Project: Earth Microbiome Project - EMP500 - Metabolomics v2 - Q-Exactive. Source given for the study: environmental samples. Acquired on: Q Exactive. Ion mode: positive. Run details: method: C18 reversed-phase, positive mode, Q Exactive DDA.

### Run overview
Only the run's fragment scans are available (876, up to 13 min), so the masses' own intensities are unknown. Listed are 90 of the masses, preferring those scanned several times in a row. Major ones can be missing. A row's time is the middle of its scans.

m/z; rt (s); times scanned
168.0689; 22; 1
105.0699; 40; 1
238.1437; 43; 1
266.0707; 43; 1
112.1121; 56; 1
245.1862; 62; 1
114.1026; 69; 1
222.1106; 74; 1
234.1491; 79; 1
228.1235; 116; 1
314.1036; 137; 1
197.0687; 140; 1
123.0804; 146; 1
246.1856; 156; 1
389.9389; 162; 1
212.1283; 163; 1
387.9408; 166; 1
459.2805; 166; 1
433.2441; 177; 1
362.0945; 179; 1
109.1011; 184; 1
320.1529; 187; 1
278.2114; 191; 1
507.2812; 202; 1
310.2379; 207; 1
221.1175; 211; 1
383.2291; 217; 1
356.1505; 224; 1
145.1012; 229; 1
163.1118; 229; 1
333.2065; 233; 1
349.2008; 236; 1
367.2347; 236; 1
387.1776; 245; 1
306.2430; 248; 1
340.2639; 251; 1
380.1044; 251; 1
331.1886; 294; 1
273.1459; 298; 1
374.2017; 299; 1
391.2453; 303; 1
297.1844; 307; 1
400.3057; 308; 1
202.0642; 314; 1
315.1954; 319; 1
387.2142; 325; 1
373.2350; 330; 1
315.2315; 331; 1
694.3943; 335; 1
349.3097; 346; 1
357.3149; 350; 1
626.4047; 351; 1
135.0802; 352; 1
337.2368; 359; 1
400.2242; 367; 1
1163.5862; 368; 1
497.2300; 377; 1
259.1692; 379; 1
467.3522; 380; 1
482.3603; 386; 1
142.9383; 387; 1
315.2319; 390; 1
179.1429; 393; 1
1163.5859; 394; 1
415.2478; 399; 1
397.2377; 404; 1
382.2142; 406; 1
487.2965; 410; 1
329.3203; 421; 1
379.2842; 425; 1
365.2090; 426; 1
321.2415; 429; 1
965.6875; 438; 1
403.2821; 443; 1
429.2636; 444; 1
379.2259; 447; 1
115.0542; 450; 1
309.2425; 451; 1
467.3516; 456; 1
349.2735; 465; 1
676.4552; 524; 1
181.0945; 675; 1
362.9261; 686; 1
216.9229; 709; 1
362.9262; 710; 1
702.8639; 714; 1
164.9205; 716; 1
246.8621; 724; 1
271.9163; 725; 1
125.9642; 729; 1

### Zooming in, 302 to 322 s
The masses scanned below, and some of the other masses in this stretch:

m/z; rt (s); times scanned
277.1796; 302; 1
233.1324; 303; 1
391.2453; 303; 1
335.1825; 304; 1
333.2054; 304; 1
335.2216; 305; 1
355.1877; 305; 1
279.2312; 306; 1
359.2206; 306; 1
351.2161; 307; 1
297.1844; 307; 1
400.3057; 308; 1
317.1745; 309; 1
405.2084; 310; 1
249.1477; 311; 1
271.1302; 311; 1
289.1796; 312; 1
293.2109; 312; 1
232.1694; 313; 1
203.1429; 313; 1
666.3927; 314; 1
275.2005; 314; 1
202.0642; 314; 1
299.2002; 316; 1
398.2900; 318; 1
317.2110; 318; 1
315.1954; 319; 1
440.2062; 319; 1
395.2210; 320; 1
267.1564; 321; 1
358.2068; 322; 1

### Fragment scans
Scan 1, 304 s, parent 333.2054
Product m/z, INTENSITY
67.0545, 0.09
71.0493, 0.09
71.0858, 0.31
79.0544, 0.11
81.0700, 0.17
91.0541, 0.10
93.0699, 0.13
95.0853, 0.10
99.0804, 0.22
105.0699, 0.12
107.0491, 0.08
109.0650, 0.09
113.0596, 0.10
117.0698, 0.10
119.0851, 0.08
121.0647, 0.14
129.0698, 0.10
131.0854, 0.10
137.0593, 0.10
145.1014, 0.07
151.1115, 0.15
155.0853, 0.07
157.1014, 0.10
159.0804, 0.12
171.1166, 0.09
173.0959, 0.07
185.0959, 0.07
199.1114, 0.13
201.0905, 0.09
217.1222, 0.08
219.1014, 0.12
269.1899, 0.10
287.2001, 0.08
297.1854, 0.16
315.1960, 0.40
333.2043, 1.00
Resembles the [M+H-2H2O]+ spectrum of Prostaglandin E2 (CCCCCC(O)C=CC1C(O)CC(=O)C1CC=CCCCC(=O)O, m/z 317.2111); the precursor differs by +O. That gives C20H29O4+. The scaffold is a hypothesis.
Peak assignments: 333.2043: C20H29O4+ precursor | 315.1960: C20H27O3+ (loss of H2O) | 297.1854: C20H25O2+ (loss of 2 H2O) | 287.2001: C19H27O2+ (loss of CH2O2) | 269.1899: C19H25O+ (loss of CH2O2 + H2O) | 217.1222: C14H17O2+ (loss of C6H12O2) | 201.0905: C13H13O2+ (loss of C7H16O2) | 199.1114: C14H15O+ (loss of C6H14O3) | 185.0959: C13H13O+ (loss of C7H16O3) | 173.0959: C12H13O+ (loss of C8H16O3) | 159.0804: C11H11O+ (loss of C9H18O3) | 157.1014: C12H13+ (loss of C8H16O4) | 155.0853: C12H11+ (loss of C8H18O4) | 145.1014: C11H13+ (loss of C9H16O4) | 137.0593: C8H9O2+ (loss of C12H20O2) | 131.0854: C10H11+ | 129.0698: C10H9+ | 121.0647: C8H9O+ | 119.0851: C9H11+ | 117.0698: C9H9+ | 109.0650: C7H9O+ | 107.0491: C7H7O+ | 105.0699: C8H9+ | 95.0853: C7H11+ | 93.0699: C7H9+ | 91.0541: C7H7+ | 81.0700: C6H9+ | 79.0544: C6H7+ | 71.0858: C5H11+ | 71.0493: C4H7O+ | 67.0545: C5H7+

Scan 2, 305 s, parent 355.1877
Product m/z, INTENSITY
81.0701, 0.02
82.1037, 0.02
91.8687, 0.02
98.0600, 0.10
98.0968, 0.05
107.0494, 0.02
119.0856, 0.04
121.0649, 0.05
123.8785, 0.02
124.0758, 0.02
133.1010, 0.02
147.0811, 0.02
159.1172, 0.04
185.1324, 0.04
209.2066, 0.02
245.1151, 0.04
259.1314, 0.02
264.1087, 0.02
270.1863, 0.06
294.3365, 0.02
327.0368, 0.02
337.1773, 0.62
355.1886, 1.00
Likely formula C20H28O4 ([M+Na]+, ion C20H28NaO4+).
Peak assignments: 355.1886: C20H28NaO4+ precursor | 337.1773: C20H26NaO3+ (loss of H2O) | 245.1151: C13H18NaO3+ (loss of C7H10O) | 185.1324: C14H17+ (loss of C6H11NaO4) | 159.1172: C12H15+ (loss of C8H13NaO4) | 121.0649: C8H9O+ | 119.0856: C9H11+

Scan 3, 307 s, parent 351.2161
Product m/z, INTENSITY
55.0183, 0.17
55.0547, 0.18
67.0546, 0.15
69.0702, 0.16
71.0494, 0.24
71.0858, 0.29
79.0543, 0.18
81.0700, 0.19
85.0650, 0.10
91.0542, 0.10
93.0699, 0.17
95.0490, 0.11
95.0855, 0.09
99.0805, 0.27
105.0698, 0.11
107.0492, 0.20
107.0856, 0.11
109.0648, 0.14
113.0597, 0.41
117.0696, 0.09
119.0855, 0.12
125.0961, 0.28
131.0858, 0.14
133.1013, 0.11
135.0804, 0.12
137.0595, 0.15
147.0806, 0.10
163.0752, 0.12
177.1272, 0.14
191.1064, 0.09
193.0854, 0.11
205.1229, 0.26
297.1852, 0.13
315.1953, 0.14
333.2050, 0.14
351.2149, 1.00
The ion is C20H31O5+.
Peak assignments: 351.2149: C20H31O5+ precursor | 333.2050: C20H29O4+ (loss of H2O) | 315.1953: C20H27O3+ (loss of 2 H2O) | 297.1852: C20H25O2+ (loss of 3 H2O) | 205.1229: C13H17O2+ (loss of C7H14O3) | 193.0854: C11H13O3+ (loss of C9H18O2) | 191.1064: C12H15O2+ (loss of C8H16O3) | 177.1272: C12H17O+ (loss of C8H14O4) | 163.0752: C10H11O2+ (loss of C10H20O3) | 147.0806: C10H11O+ | 137.0595: C8H9O2+ | 135.0804: C9H11O+ | 133.1013: C10H13+ | 131.0858: C10H11+ | 125.0961: C8H13O+ | 119.0855: C9H11+ | 117.0696: C9H9+ | 113.0597: C6H9O2+ | 109.0648: C7H9O+ | 107.0856: C8H11+ | 107.0492: C7H7O+ | 105.0698: C8H9+ | 99.0805: C6H11O+ | 95.0855: C7H11+ | 95.0490: C6H7O+ | 93.0699: C7H9+ | 91.0542: C7H7+ | 85.0650: C5H9O+ | 81.0700: C6H9+ | 79.0543: C6H7+ | 71.0858: C5H11+ | 71.0494: C4H7O+ | 69.0702: C5H9+ | 67.0546: C5H7+ | 55.0547: C4H7+ | 55.0183: C3H3O+

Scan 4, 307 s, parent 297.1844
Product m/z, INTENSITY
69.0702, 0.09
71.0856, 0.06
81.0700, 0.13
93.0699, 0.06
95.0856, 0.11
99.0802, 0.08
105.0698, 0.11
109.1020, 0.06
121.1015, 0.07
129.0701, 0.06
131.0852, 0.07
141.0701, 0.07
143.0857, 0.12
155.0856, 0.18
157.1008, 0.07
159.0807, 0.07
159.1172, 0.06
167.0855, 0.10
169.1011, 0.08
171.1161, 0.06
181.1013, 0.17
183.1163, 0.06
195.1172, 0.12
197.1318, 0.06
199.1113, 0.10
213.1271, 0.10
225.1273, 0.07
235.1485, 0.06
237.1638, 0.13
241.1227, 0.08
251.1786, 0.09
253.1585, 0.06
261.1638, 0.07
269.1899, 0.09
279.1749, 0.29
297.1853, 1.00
The ion is C20H25O2+. May be an in-source fragment.
Peak assignments: 297.1853: C20H25O2+ precursor | 279.1749: C20H23O+ (loss of H2O) | 269.1899: C19H25O+ (loss of CO) | 261.1638: C20H21+ (loss of 2 H2O) | 253.1585: C18H21O+ (loss of C2H4O) | 251.1786: C19H23+ (loss of CH2O2) | 241.1227: C16H17O2+ (loss of C4H8) | 237.1638: C18H21+ (loss of C2H4O2) | 235.1485: C18H19+ (loss of C2H6O2) | 225.1273: C16H17O+ (loss of C4H8O) | 213.1271: C15H17O+ (loss of C5H8O) | 199.1113: C14H15O+ (loss of C6H10O) | 197.1318: C15H17+ (loss of C5H8O2) | 195.1172: C15H15+ (loss of C5H10O2) | 183.1163: C14H15+ (loss of C6H10O2) | 181.1013: C14H13+ (loss of C6H12O2) | 171.1161: C13H15+ (loss of C7H10O2) | 169.1011: C13H13+ (loss of C7H12O2) | 167.0855: C13H11+ (loss of C7H14O2) | 159.1172: C12H15+ (loss of C8H10O2) | 159.0807: C11H11O+ (loss of C9H14O) | 157.1008: C12H13+ (loss of C8H12O2) | 155.0856: C12H11+ (loss of C8H14O2) | 143.0857: C11H11+ (loss of C9H14O2) | 141.0701: C11H9+ (loss of C9H16O2) | 131.0852: C10H11+ (loss of C10H14O2) | 129.0701: C10H9+ (loss of C10H16O2) | 121.1015: C9H13+ (loss of C11H12O2) | 109.1020: C8H13+ (loss of C12H12O2) | 105.0698: C8H9+ (loss of C12H16O2) | 99.0802: C6H11O+ (loss of C14H14O) | 95.0856: C7H11+ | 93.0699: C7H9+ | 81.0700: C6H9+ | 71.0856: C5H11+ | 69.0702: C5H9+

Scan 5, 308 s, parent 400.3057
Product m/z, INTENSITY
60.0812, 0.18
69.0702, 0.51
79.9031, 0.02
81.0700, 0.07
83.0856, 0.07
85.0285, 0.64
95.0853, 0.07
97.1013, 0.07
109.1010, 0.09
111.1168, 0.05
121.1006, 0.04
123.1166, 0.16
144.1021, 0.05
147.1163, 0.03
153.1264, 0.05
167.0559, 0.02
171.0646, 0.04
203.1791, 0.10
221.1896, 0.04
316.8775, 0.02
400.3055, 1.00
Lipid: CAR 15:1;O (C22H41NO5, [M+H]+). The places of the oxygens and of any double bond are not determined.
Peak assignments: 400.3055: C22H42NO5+ precursor | 221.1896: C15H25O+ (loss of C7H17NO4) | 203.1791: C15H23+ | 171.0646: C8H11O4+ | 153.1264: C10H17O+ | 147.1163: C11H15+ | 144.1021: C7H14NO2+ | 123.1166: C9H15+ | 121.1006: C9H13+ | 111.1168: C8H15+ | 109.1010: C8H13+ | 97.1013: C7H13+ | 95.0853: C7H11+ | 85.0285: C4H5O2+ | 83.0856: C6H11+ | 81.0700: C6H9+ | 69.0702: C5H9+ | 60.0812: C3H10N+

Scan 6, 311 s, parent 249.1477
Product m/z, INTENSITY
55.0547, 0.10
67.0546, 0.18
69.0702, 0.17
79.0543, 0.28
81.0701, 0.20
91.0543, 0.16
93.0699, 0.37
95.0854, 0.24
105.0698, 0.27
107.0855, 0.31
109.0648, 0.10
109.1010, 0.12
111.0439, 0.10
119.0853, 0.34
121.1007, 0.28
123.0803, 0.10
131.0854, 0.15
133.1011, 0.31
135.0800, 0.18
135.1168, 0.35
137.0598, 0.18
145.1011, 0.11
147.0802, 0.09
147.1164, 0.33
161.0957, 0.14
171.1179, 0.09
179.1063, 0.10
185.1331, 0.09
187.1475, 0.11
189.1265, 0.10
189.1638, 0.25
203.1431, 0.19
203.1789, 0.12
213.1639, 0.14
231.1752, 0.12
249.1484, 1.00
The ion is C15H21O3+.
Peak assignments: 249.1484: C15H21O3+ precursor | 203.1431: C14H19O+ (loss of CH2O2) | 189.1265: C13H17O+ (loss of C2H4O2) | 187.1475: C14H19+ (loss of CH2O3) | 185.1331: C14H17+ (loss of CH2O2 + H2O) | 179.1063: C11H15O2+ (loss of C4H6O) | 161.0957: C11H13O+ (loss of C4H8O2) | 147.1164: C11H15+ (loss of C4H6O3) | 147.0802: C10H11O+ (loss of C5H10O2) | 145.1011: C11H13+ (loss of C4H8O3) | 137.0598: C8H9O2+ (loss of C7H12O) | 135.1168: C10H15+ (loss of C5H6O3) | 135.0800: C9H11O+ (loss of C6H10O2) | 133.1011: C10H13+ (loss of C5H8O3) | 131.0854: C10H11+ (loss of C5H10O3) | 123.0803: C8H11O+ (loss of C7H10O2) | 121.1007: C9H13+ (loss of C6H8O3) | 119.0853: C9H11+ (loss of C6H10O3) | 111.0439: C6H7O2+ (loss of C9H14O) | 109.1010: C8H13+ (loss of C7H8O3) | 109.0648: C7H9O+ (loss of C8H12O2) | 107.0855: C8H11+ (loss of C7H10O3) | 105.0698: C8H9+ (loss of C7H12O3) | 95.0854: C7H11+ (loss of C8H10O3) | 93.0699: C7H9+ (loss of C8H12O3) | 91.0543: C7H7+ (loss of C8H14O3) | 81.0701: C6H9+ (loss of C9H12O3) | 79.0543: C6H7+ (loss of C9H14O3) | 69.0702: C5H9+ (loss of C10H12O3) | 67.0546: C5H7+ (loss of C10H14O3) | 55.0547: C4H7+ (loss of C11H14O3)

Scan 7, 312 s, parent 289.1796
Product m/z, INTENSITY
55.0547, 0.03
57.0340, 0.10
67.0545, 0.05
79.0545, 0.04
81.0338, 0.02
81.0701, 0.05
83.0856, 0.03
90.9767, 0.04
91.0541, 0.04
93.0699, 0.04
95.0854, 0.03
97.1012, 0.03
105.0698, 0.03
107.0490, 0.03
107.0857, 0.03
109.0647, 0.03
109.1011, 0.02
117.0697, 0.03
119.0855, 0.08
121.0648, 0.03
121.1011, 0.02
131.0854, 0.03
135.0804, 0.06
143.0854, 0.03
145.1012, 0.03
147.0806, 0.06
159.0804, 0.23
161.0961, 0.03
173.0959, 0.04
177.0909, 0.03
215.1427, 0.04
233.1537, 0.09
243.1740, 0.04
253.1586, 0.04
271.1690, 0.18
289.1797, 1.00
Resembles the [M+H-H2O]+ spectrum of FA 18:4;O (m/z 275.2006); the precursor differs by +O -H2. Ion formula C18H25O3+. The scaffold is a hypothesis.
Peak assignments: 289.1797: C18H25O3+ precursor | 271.1690: C18H23O2+ (loss of H2O) | 243.1740: C17H23O+ (loss of CH2O2) | 233.1537: C15H21O2+ (loss of C3H4O) | 177.0909: C11H13O2+ (loss of C7H12O) | 173.0959: C12H13O+ (loss of C6H12O2) | 161.0961: C11H13O+ (loss of C7H12O2) | 159.0804: C11H11O+ (loss of C7H14O2) | 147.0806: C10H11O+ (loss of C8H14O2) | 145.1012: C11H13+ (loss of C7H12O3) | 143.0854: C11H11+ (loss of C7H14O3) | 135.0804: C9H11O+ (loss of C9H14O2) | 131.0854: C10H11+ (loss of C8H14O3) | 121.1011: C9H13+ (loss of C9H12O3) | 121.0648: C8H9O+ (loss of C10H16O2) | 119.0855: C9H11+ (loss of C9H14O3) | 117.0697: C9H9+ (loss of C9H16O3) | 109.1011: C8H13+ (loss of C10H12O3) | 109.0647: C7H9O+ (loss of C11H16O2) | 107.0857: C8H11+ (loss of C10H14O3) | 107.0490: C7H7O+ (loss of C11H18O2) | 105.0698: C8H9+ (loss of C10H16O3) | 97.1012: C7H13+ (loss of C11H12O3) | 95.0854: C7H11+ (loss of C11H14O3) | 93.0699: C7H9+ (loss of C11H16O3) | 91.0541: C7H7+ (loss of C11H18O3) | 83.0856: C6H11+ | 81.0701: C6H9+ | 81.0338: C5H5O+ | 79.0545: C6H7+ | 67.0545: C5H7+ | 57.0340: C3H5O+ | 55.0547: C4H7+

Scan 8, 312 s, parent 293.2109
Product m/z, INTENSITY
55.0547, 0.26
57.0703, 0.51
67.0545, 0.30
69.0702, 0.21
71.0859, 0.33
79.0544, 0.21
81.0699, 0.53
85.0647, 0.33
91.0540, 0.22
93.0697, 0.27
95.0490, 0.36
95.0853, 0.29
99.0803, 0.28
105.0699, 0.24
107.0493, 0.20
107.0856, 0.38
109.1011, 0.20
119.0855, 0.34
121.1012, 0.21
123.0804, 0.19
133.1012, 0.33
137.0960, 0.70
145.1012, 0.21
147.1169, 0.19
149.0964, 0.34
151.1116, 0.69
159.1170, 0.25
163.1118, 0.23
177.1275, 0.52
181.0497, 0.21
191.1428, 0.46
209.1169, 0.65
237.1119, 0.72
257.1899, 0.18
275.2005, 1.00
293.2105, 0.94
The ion is C18H29O3+.
Peak assignments: 293.2105: C18H29O3+ precursor | 275.2005: C18H27O2+ (loss of H2O) | 257.1899: C18H25O+ (loss of 2 H2O) | 209.1169: C12H17O3+ (loss of C6H12) | 191.1428: C13H19O+ (loss of C5H10O2) | 177.1275: C12H17O+ (loss of C6H12O2) | 163.1118: C11H15O+ (loss of C7H14O2) | 159.1170: C12H15+ (loss of C6H14O3) | 151.1116: C10H15O+ (loss of C8H14O2) | 149.0964: C10H13O+ (loss of C8H16O2) | 147.1169: C11H15+ (loss of C7H14O3) | 145.1012: C11H13+ (loss of C7H16O3) | 137.0960: C9H13O+ (loss of C9H16O2) | 133.1012: C10H13+ (loss of C8H16O3) | 123.0804: C8H11O+ (loss of C10H18O2) | 121.1012: C9H13+ (loss of C9H16O3) | 119.0855: C9H11+ (loss of C9H18O3) | 109.1011: C8H13+ (loss of C10H16O3) | 107.0856: C8H11+ (loss of C10H18O3) | 107.0493: C7H7O+ (loss of C11H22O2) | 105.0699: C8H9+ (loss of C10H20O3) | 99.0803: C6H11O+ (loss of C12H18O2) | 95.0853: C7H11+ (loss of C11H18O3) | 95.0490: C6H7O+ (loss of C12H22O2) | 93.0697: C7H9+ | 91.0540: C7H7+ | 85.0647: C5H9O+ | 81.0699: C6H9+ | 79.0544: C6H7+ | 71.0859: C5H11+ | 69.0702: C5H9+ | 67.0545: C5H7+ | 57.0703: C4H9+ | 55.0547: C4H7+

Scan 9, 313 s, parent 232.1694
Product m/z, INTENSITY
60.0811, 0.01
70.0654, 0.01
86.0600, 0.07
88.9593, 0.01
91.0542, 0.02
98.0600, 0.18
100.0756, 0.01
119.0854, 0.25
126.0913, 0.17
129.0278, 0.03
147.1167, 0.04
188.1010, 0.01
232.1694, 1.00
The ion is C15H22NO+. Likely class: Benzene and substituted derivatives.
Peak assignments: 232.1694: C15H22NO+ precursor | 147.1167: C11H15+ (loss of C4H7NO) | 126.0913: C7H12NO+ (loss of C8H10) | 119.0854: C9H11+ (loss of C6H11NO) | 100.0756: C5H10NO+ (loss of C10H12) | 98.0600: C5H8NO+ (loss of C10H14) | 91.0542: C7H7+ (loss of C8H15NO) | 86.0600: C4H8NO+ (loss of C11H14) | 70.0654: C4H8N+ (loss of C11H14O)

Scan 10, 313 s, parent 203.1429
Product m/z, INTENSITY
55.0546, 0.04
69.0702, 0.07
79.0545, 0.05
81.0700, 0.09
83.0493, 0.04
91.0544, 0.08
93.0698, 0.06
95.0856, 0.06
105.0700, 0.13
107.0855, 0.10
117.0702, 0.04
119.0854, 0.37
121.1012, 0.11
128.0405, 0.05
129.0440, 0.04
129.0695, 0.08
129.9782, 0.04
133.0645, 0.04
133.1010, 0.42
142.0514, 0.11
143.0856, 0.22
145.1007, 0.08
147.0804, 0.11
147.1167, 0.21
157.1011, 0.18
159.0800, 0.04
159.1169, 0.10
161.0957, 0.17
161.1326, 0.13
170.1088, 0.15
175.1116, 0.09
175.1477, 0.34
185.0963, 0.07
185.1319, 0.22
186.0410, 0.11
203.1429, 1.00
The ion is C14H19O+.
Peak assignments: 203.1429: C14H19O+ precursor | 185.1319: C14H17+ (loss of H2O) | 175.1477: C13H19+ (loss of CO) | 175.1116: C12H15O+ (loss of C2H4) | 170.1088: C13H14+• | 161.1326: C12H17+ (loss of C2H2O) | 161.0957: C11H13O+ (loss of C3H6) | 159.1169: C12H15+ (loss of C2H4O) | 159.0800: C11H11O+ (loss of C3H8) | 157.1011: C12H13+ (loss of C2H6O) | 147.1167: C11H15+ (loss of C3H4O) | 147.0804: C10H11O+ (loss of C4H8) | 145.1007: C11H13+ (loss of C3H6O) | 143.0856: C11H11+ (loss of C3H8O) | 133.1010: C10H13+ (loss of C4H6O) | 133.0645: C9H9O+ (loss of C5H10) | 129.0695: C10H9+ (loss of C4H10O) | 121.1012: C9H13+ (loss of C5H6O) | 119.0854: C9H11+ (loss of C5H8O) | 117.0702: C9H9+ (loss of C5H10O) | 107.0855: C8H11+ (loss of C6H8O) | 105.0700: C8H9+ (loss of C6H10O) | 95.0856: C7H11+ (loss of C7H8O) | 93.0698: C7H9+ (loss of C7H10O) | 91.0544: C7H7+ (loss of C7H12O) | 83.0493: C5H7O+ (loss of C9H12) | 81.0700: C6H9+ (loss of C8H10O) | 79.0545: C6H7+ (loss of C8H12O) | 69.0702: C5H9+ (loss of C9H10O) | 55.0546: C4H7+ (loss of C10H12O)

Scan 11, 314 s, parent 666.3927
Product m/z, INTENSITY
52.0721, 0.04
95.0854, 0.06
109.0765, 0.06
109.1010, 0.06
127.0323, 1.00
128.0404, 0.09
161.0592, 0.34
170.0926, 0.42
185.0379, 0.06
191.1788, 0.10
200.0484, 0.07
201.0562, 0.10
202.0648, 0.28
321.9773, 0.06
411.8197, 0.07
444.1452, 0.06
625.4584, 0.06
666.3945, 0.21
Low-mass fragments fit 170.0926 C7H12N3O2+, 109.1010 C8H13+, 109.0765 C6H9N2+, 95.0854 C7H11+.

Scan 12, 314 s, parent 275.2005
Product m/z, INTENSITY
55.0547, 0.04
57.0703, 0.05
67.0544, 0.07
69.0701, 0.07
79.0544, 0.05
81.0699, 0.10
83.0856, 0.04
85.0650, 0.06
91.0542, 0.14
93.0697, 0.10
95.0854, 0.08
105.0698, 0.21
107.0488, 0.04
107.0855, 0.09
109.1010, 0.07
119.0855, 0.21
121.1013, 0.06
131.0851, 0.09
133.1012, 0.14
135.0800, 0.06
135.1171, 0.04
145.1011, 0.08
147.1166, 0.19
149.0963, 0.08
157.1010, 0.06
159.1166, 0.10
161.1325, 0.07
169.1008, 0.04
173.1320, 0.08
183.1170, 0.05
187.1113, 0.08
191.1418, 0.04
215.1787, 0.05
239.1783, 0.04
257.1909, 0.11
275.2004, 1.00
The ion is C18H27O2+. Likely class: Fatty Acyls.
Peak assignments: 275.2004: C18H27O2+ precursor | 257.1909: C18H25O+ (loss of H2O) | 215.1787: C16H23+ (loss of C2H4O2) | 187.1113: C13H15O+ (loss of C5H12O) | 173.1320: C13H17+ (loss of C5H10O2) | 161.1325: C12H17+ (loss of C6H10O2) | 159.1166: C12H15+ (loss of C6H12O2) | 157.1010: C12H13+ (loss of C6H14O2) | 149.0963: C10H13O+ (loss of C8H14O) | 147.1166: C11H15+ (loss of C7H12O2) | 145.1011: C11H13+ (loss of C7H14O2) | 135.1171: C10H15+ (loss of C8H12O2) | 135.0800: C9H11O+ (loss of C9H16O) | 133.1012: C10H13+ (loss of C8H14O2) | 131.0851: C10H11+ (loss of C8H16O2) | 121.1013: C9H13+ (loss of C9H14O2) | 119.0855: C9H11+ (loss of C9H16O2) | 109.1010: C8H13+ (loss of C10H14O2) | 107.0855: C8H11+ (loss of C10H16O2) | 107.0488: C7H7O+ (loss of C11H20O) | 105.0698: C8H9+ (loss of C10H18O2) | 95.0854: C7H11+ (loss of C11H16O2) | 93.0697: C7H9+ (loss of C11H18O2) | 91.0542: C7H7+ (loss of C11H20O2) | 85.0650: C5H9O+ (loss of C13H18O) | 83.0856: C6H11+ (loss of C12H16O2) | 81.0699: C6H9+ (loss of C12H18O2) | 79.0544: C6H7+ (loss of C12H20O2) | 69.0701: C5H9+ | 67.0544: C5H7+ | 57.0703: C4H9+ | 55.0547: C4H7+

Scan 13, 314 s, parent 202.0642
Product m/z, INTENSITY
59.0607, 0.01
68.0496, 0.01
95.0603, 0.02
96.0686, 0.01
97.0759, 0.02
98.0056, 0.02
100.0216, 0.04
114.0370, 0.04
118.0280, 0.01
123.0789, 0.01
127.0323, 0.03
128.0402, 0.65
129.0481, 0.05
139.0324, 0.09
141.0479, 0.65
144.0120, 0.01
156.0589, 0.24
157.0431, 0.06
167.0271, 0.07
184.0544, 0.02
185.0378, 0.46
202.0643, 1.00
The ion is C7H12N3O2S+. Likely class: Carboxylic acids and derivatives.
Peak assignments: 202.0643: C7H12N3O2S+ precursor | 185.0378: C7H9N2O2S+ (loss of NH3) | 167.0271: C7H7N2OS+ (loss of H2O + NH3) | 157.0431: C6H9N2OS+ (loss of CH3NO) | 156.0589: C6H10N3S+ (loss of CH2O2) | 141.0479: C6H9N2S+ (loss of CH3NO2) | 139.0324: C6H7N2S+ (loss of CH5NO2) | 129.0481: C5H9N2S+ (loss of C2H3NO2) | 127.0323: C5H7N2S+ (loss of C2H5NO2) | 114.0370: C5H8NS+ (loss of C2H4N2O2) | 100.0216: C4H6NS+ (loss of C3H6N2O2)

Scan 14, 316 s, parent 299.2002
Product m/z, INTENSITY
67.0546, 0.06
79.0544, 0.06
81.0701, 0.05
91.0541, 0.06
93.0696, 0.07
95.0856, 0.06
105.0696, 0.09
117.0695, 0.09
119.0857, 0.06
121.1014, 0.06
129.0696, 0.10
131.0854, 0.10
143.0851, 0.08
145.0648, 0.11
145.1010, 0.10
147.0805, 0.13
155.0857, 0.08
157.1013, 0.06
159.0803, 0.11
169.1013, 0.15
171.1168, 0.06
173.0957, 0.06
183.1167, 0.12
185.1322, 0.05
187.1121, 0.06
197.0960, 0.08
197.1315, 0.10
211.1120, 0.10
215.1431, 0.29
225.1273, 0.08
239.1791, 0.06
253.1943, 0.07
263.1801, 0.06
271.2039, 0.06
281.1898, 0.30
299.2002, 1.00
The ion is C20H27O2+.
Peak assignments: 299.2002: C20H27O2+ precursor | 281.1898: C20H25O+ (loss of H2O) | 263.1801: C20H23+ (loss of 2 H2O) | 253.1943: C19H25+ (loss of CH2O2) | 239.1791: C18H23+ (loss of C2H4O2) | 225.1273: C16H17O+ (loss of C4H10O) | 215.1431: C15H19O+ (loss of C5H8O) | 211.1120: C15H15O+ (loss of C5H12O) | 197.1315: C15H17+ (loss of C5H10O2) | 197.0960: C14H13O+ (loss of C6H14O) | 187.1121: C13H15O+ (loss of C7H12O) | 185.1322: C14H17+ (loss of C6H10O2) | 183.1167: C14H15+ (loss of C6H12O2) | 173.0957: C12H13O+ (loss of C8H14O) | 171.1168: C13H15+ (loss of C7H12O2) | 169.1013: C13H13+ (loss of C7H14O2) | 159.0803: C11H11O+ (loss of C9H16O) | 157.1013: C12H13+ (loss of C8H14O2) | 155.0857: C12H11+ (loss of C8H16O2) | 147.0805: C10H11O+ (loss of C10H16O) | 145.1010: C11H13+ (loss of C9H14O2) | 145.0648: C10H9O+ (loss of C10H18O) | 143.0851: C11H11+ (loss of C9H16O2) | 131.0854: C10H11+ (loss of C10H16O2) | 129.0696: C10H9+ (loss of C10H18O2) | 121.1014: C9H13+ (loss of C11H14O2) | 119.0857: C9H11+ (loss of C11H16O2) | 117.0695: C9H9+ (loss of C11H18O2) | 105.0696: C8H9+ (loss of C12H18O2) | 95.0856: C7H11+ | 93.0696: C7H9+ | 91.0541: C7H7+ | 81.0701: C6H9+ | 79.0544: C6H7+ | 67.0546: C5H7+

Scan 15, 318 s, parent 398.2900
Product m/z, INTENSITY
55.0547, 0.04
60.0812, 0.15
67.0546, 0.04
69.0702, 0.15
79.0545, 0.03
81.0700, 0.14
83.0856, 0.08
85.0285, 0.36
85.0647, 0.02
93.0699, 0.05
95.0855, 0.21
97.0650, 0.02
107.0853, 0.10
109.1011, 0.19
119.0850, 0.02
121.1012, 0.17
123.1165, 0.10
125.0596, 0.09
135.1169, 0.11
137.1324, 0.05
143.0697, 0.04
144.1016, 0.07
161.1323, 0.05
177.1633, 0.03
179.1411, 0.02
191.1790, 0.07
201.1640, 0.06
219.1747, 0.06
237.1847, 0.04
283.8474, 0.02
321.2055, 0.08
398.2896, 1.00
Level 3: CAR 15:2;O | C22H39NO5 | [M+H]+.
Peak assignments: 398.2896: C22H40NO5+ precursor | 321.2055: C19H29O4+ | 237.1847: C15H25O2+ (loss of C7H15NO3) | 219.1747: C15H23O+ (loss of C7H17NO4) | 201.1640: C15H21+ | 191.1790: C14H23+ | 177.1633: C13H21+ | 161.1323: C12H17+ | 144.1016: C7H14NO2+ | 143.0697: C7H11O3+ | 137.1324: C10H17+ | 135.1169: C10H15+ | 125.0596: C7H9O2+ | 123.1165: C9H15+ | 121.1012: C9H13+ | 119.0850: C9H11+ | 109.1011: C8H13+ | 107.0853: C8H11+ | 97.0650: C6H9O+ | 95.0855: C7H11+ | 93.0699: C7H9+ | 85.0647: C5H9O+ | 85.0285: C4H5O2+ | 83.0856: C6H11+ | 81.0700: C6H9+ | 79.0545: C6H7+ | 69.0702: C5H9+ | 67.0546: C5H7+ | 60.0812: C3H10N+ | 55.0547: C4H7+

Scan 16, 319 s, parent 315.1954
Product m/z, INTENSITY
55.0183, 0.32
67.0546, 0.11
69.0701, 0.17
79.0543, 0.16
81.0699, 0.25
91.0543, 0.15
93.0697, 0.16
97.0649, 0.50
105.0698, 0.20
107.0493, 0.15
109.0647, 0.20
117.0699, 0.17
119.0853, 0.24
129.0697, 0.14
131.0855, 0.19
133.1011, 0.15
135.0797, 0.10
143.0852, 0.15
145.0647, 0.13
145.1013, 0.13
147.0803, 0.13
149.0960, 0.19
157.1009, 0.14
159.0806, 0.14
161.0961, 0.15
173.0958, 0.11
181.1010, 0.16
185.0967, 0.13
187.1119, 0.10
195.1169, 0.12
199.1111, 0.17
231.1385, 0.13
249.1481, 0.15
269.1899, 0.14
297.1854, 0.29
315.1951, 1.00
The ion is C20H27O3+.
Peak assignments: 315.1951: C20H27O3+ precursor | 297.1854: C20H25O2+ (loss of H2O) | 269.1899: C19H25O+ (loss of CH2O2) | 249.1481: C15H21O3+ (loss of C5H6) | 231.1385: C15H19O2+ (loss of C5H8O) | 199.1111: C14H15O+ (loss of C6H12O2) | 195.1169: C15H15+ (loss of C5H12O3) | 187.1119: C13H15O+ (loss of C7H12O2) | 185.0967: C13H13O+ (loss of C7H14O2) | 181.1010: C14H13+ (loss of C6H14O3) | 173.0958: C12H13O+ (loss of C8H14O2) | 161.0961: C11H13O+ (loss of C9H14O2) | 159.0806: C11H11O+ (loss of C9H16O2) | 157.1009: C12H13+ (loss of C8H14O3) | 149.0960: C10H13O+ (loss of C10H14O2) | 147.0803: C10H11O+ (loss of C10H16O2) | 145.1013: C11H13+ (loss of C9H14O3) | 145.0647: C10H9O+ (loss of C10H18O2) | 143.0852: C11H11+ (loss of C9H16O3) | 135.0797: C9H11O+ (loss of C11H16O2) | 133.1011: C10H13+ (loss of C10H14O3) | 131.0855: C10H11+ (loss of C10H16O3) | 129.0697: C10H9+ (loss of C10H18O3) | 119.0853: C9H11+ (loss of C11H16O3) | 117.0699: C9H9+ (loss of C11H18O3) | 109.0647: C7H9O+ | 107.0493: C7H7O+ | 105.0698: C8H9+ | 97.0649: C6H9O+ | 93.0697: C7H9+ | 91.0543: C7H7+ | 81.0699: C6H9+ | 79.0543: C6H7+ | 69.0701: C5H9+ | 67.0546: C5H7+ | 55.0183: C3H3O+

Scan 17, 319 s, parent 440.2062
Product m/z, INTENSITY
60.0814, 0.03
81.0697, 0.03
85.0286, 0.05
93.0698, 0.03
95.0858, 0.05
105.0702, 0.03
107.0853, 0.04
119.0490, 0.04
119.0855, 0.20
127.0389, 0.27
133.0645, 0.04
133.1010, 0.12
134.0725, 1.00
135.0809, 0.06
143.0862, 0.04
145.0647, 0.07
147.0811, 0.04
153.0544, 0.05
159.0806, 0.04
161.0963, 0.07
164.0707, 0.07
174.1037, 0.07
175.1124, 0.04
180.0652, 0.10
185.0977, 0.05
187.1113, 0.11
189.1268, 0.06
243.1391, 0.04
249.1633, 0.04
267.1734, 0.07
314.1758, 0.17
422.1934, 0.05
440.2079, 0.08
Tentative composition C25H30NO6+.
Peak assignments: 440.2079: C25H30NO6+ precursor | 314.1758: C19H24NO3+ (loss of C6H6O3) | 267.1734: C19H23O+ (loss of C6H7NO5) | 189.1268: C13H17O+ | 187.1113: C13H15O+ | 180.0652: C9H10NO3+ | 164.0707: C9H10NO2+ | 161.0963: C11H13O+ | 153.0544: C8H9O3+ | 145.0647: C10H9O+ | 135.0809: C9H11O+ | 134.0725: C9H10O+• | 133.1010: C10H13+ | 133.0645: C9H9O+ | 127.0389: C6H7O3+ | 119.0855: C9H11+ | 119.0490: C8H7O+ | 95.0858: C7H11+ | 85.0286: C4H5O2+

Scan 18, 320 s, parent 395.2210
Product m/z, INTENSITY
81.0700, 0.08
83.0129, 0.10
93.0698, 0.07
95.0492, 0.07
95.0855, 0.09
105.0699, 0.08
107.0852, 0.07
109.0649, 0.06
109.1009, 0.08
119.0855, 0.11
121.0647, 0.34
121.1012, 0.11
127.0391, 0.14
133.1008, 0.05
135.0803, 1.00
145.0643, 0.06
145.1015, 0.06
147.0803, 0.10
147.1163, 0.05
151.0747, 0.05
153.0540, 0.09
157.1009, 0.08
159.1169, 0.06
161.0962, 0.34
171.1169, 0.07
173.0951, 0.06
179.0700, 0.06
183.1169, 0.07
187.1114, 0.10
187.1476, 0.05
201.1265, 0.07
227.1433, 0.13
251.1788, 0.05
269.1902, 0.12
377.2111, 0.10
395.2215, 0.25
The ion is C25H31O4+.
Peak assignments: 395.2215: C25H31O4+ precursor | 377.2111: C25H29O3+ (loss of H2O) | 269.1902: C19H25O+ (loss of C6H6O3) | 251.1788: C19H23+ (loss of C6H8O4) | 227.1433: C16H19O+ (loss of C9H12O3) | 201.1265: C14H17O+ (loss of C11H14O3) | 187.1476: C14H19+ | 187.1114: C13H15O+ | 183.1169: C14H15+ | 179.0700: C10H11O3+ | 173.0951: C12H13O+ | 171.1169: C13H15+ | 161.0962: C11H13O+ | 159.1169: C12H15+ | 157.1009: C12H13+ | 153.0540: C8H9O3+ | 151.0747: C9H11O2+ | 147.1163: C11H15+ | 147.0803: C10H11O+ | 145.1015: C11H13+ | 145.0643: C10H9O+ | 135.0803: C9H11O+ | 133.1008: C10H13+ | 127.0391: C6H7O3+ | 121.1012: C9H13+ | 121.0647: C8H9O+ | 119.0855: C9H11+ | 109.1009: C8H13+ | 109.0649: C7H9O+ | 107.0852: C8H11+ | 105.0699: C8H9+ | 95.0855: C7H11+ | 95.0492: C6H7O+ | 93.0698: C7H9+ | 83.0129: C4H3O2+ | 81.0700: C6H9+

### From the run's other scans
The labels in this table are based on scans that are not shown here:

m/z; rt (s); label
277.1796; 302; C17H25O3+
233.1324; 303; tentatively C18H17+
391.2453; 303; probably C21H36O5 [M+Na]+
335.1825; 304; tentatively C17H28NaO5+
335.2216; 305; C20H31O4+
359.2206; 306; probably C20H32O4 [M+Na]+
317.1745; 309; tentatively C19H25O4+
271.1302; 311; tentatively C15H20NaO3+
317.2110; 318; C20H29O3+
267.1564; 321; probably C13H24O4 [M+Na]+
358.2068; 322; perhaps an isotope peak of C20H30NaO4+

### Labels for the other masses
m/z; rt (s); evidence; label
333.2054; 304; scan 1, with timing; probably [M+H]+ of the molecule that gives 355.1877 (C20H28O4)
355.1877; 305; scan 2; probably C20H28O4 [M+Na]+
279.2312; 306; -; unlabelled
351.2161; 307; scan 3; C20H31O5+
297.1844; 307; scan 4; C20H25O2+
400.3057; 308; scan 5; CAR 15:1;O, C22H41NO5 [M+H]+
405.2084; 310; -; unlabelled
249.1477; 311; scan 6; C15H21O3+
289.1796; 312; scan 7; C18H25O3+
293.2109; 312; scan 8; C18H29O3+
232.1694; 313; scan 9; C15H22NO+
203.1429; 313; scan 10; C14H19O+
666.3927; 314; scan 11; unlabelled
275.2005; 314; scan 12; C18H27O2+
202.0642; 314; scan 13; C7H12N3O2S+
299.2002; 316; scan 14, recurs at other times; C20H27O2+ (perhaps background, or a peak's tail)
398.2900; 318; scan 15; CAR 15:2;O, C22H39NO5 [M+H]+
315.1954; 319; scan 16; C20H27O3+
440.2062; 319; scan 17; tentatively C25H30NO6+
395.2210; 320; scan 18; C25H31O4+

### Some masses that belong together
- At 305 s, 2 masses probably come from one molecule, C20H28O4: 355.1877 [M+Na]+ and 333.2054 [M+H]+.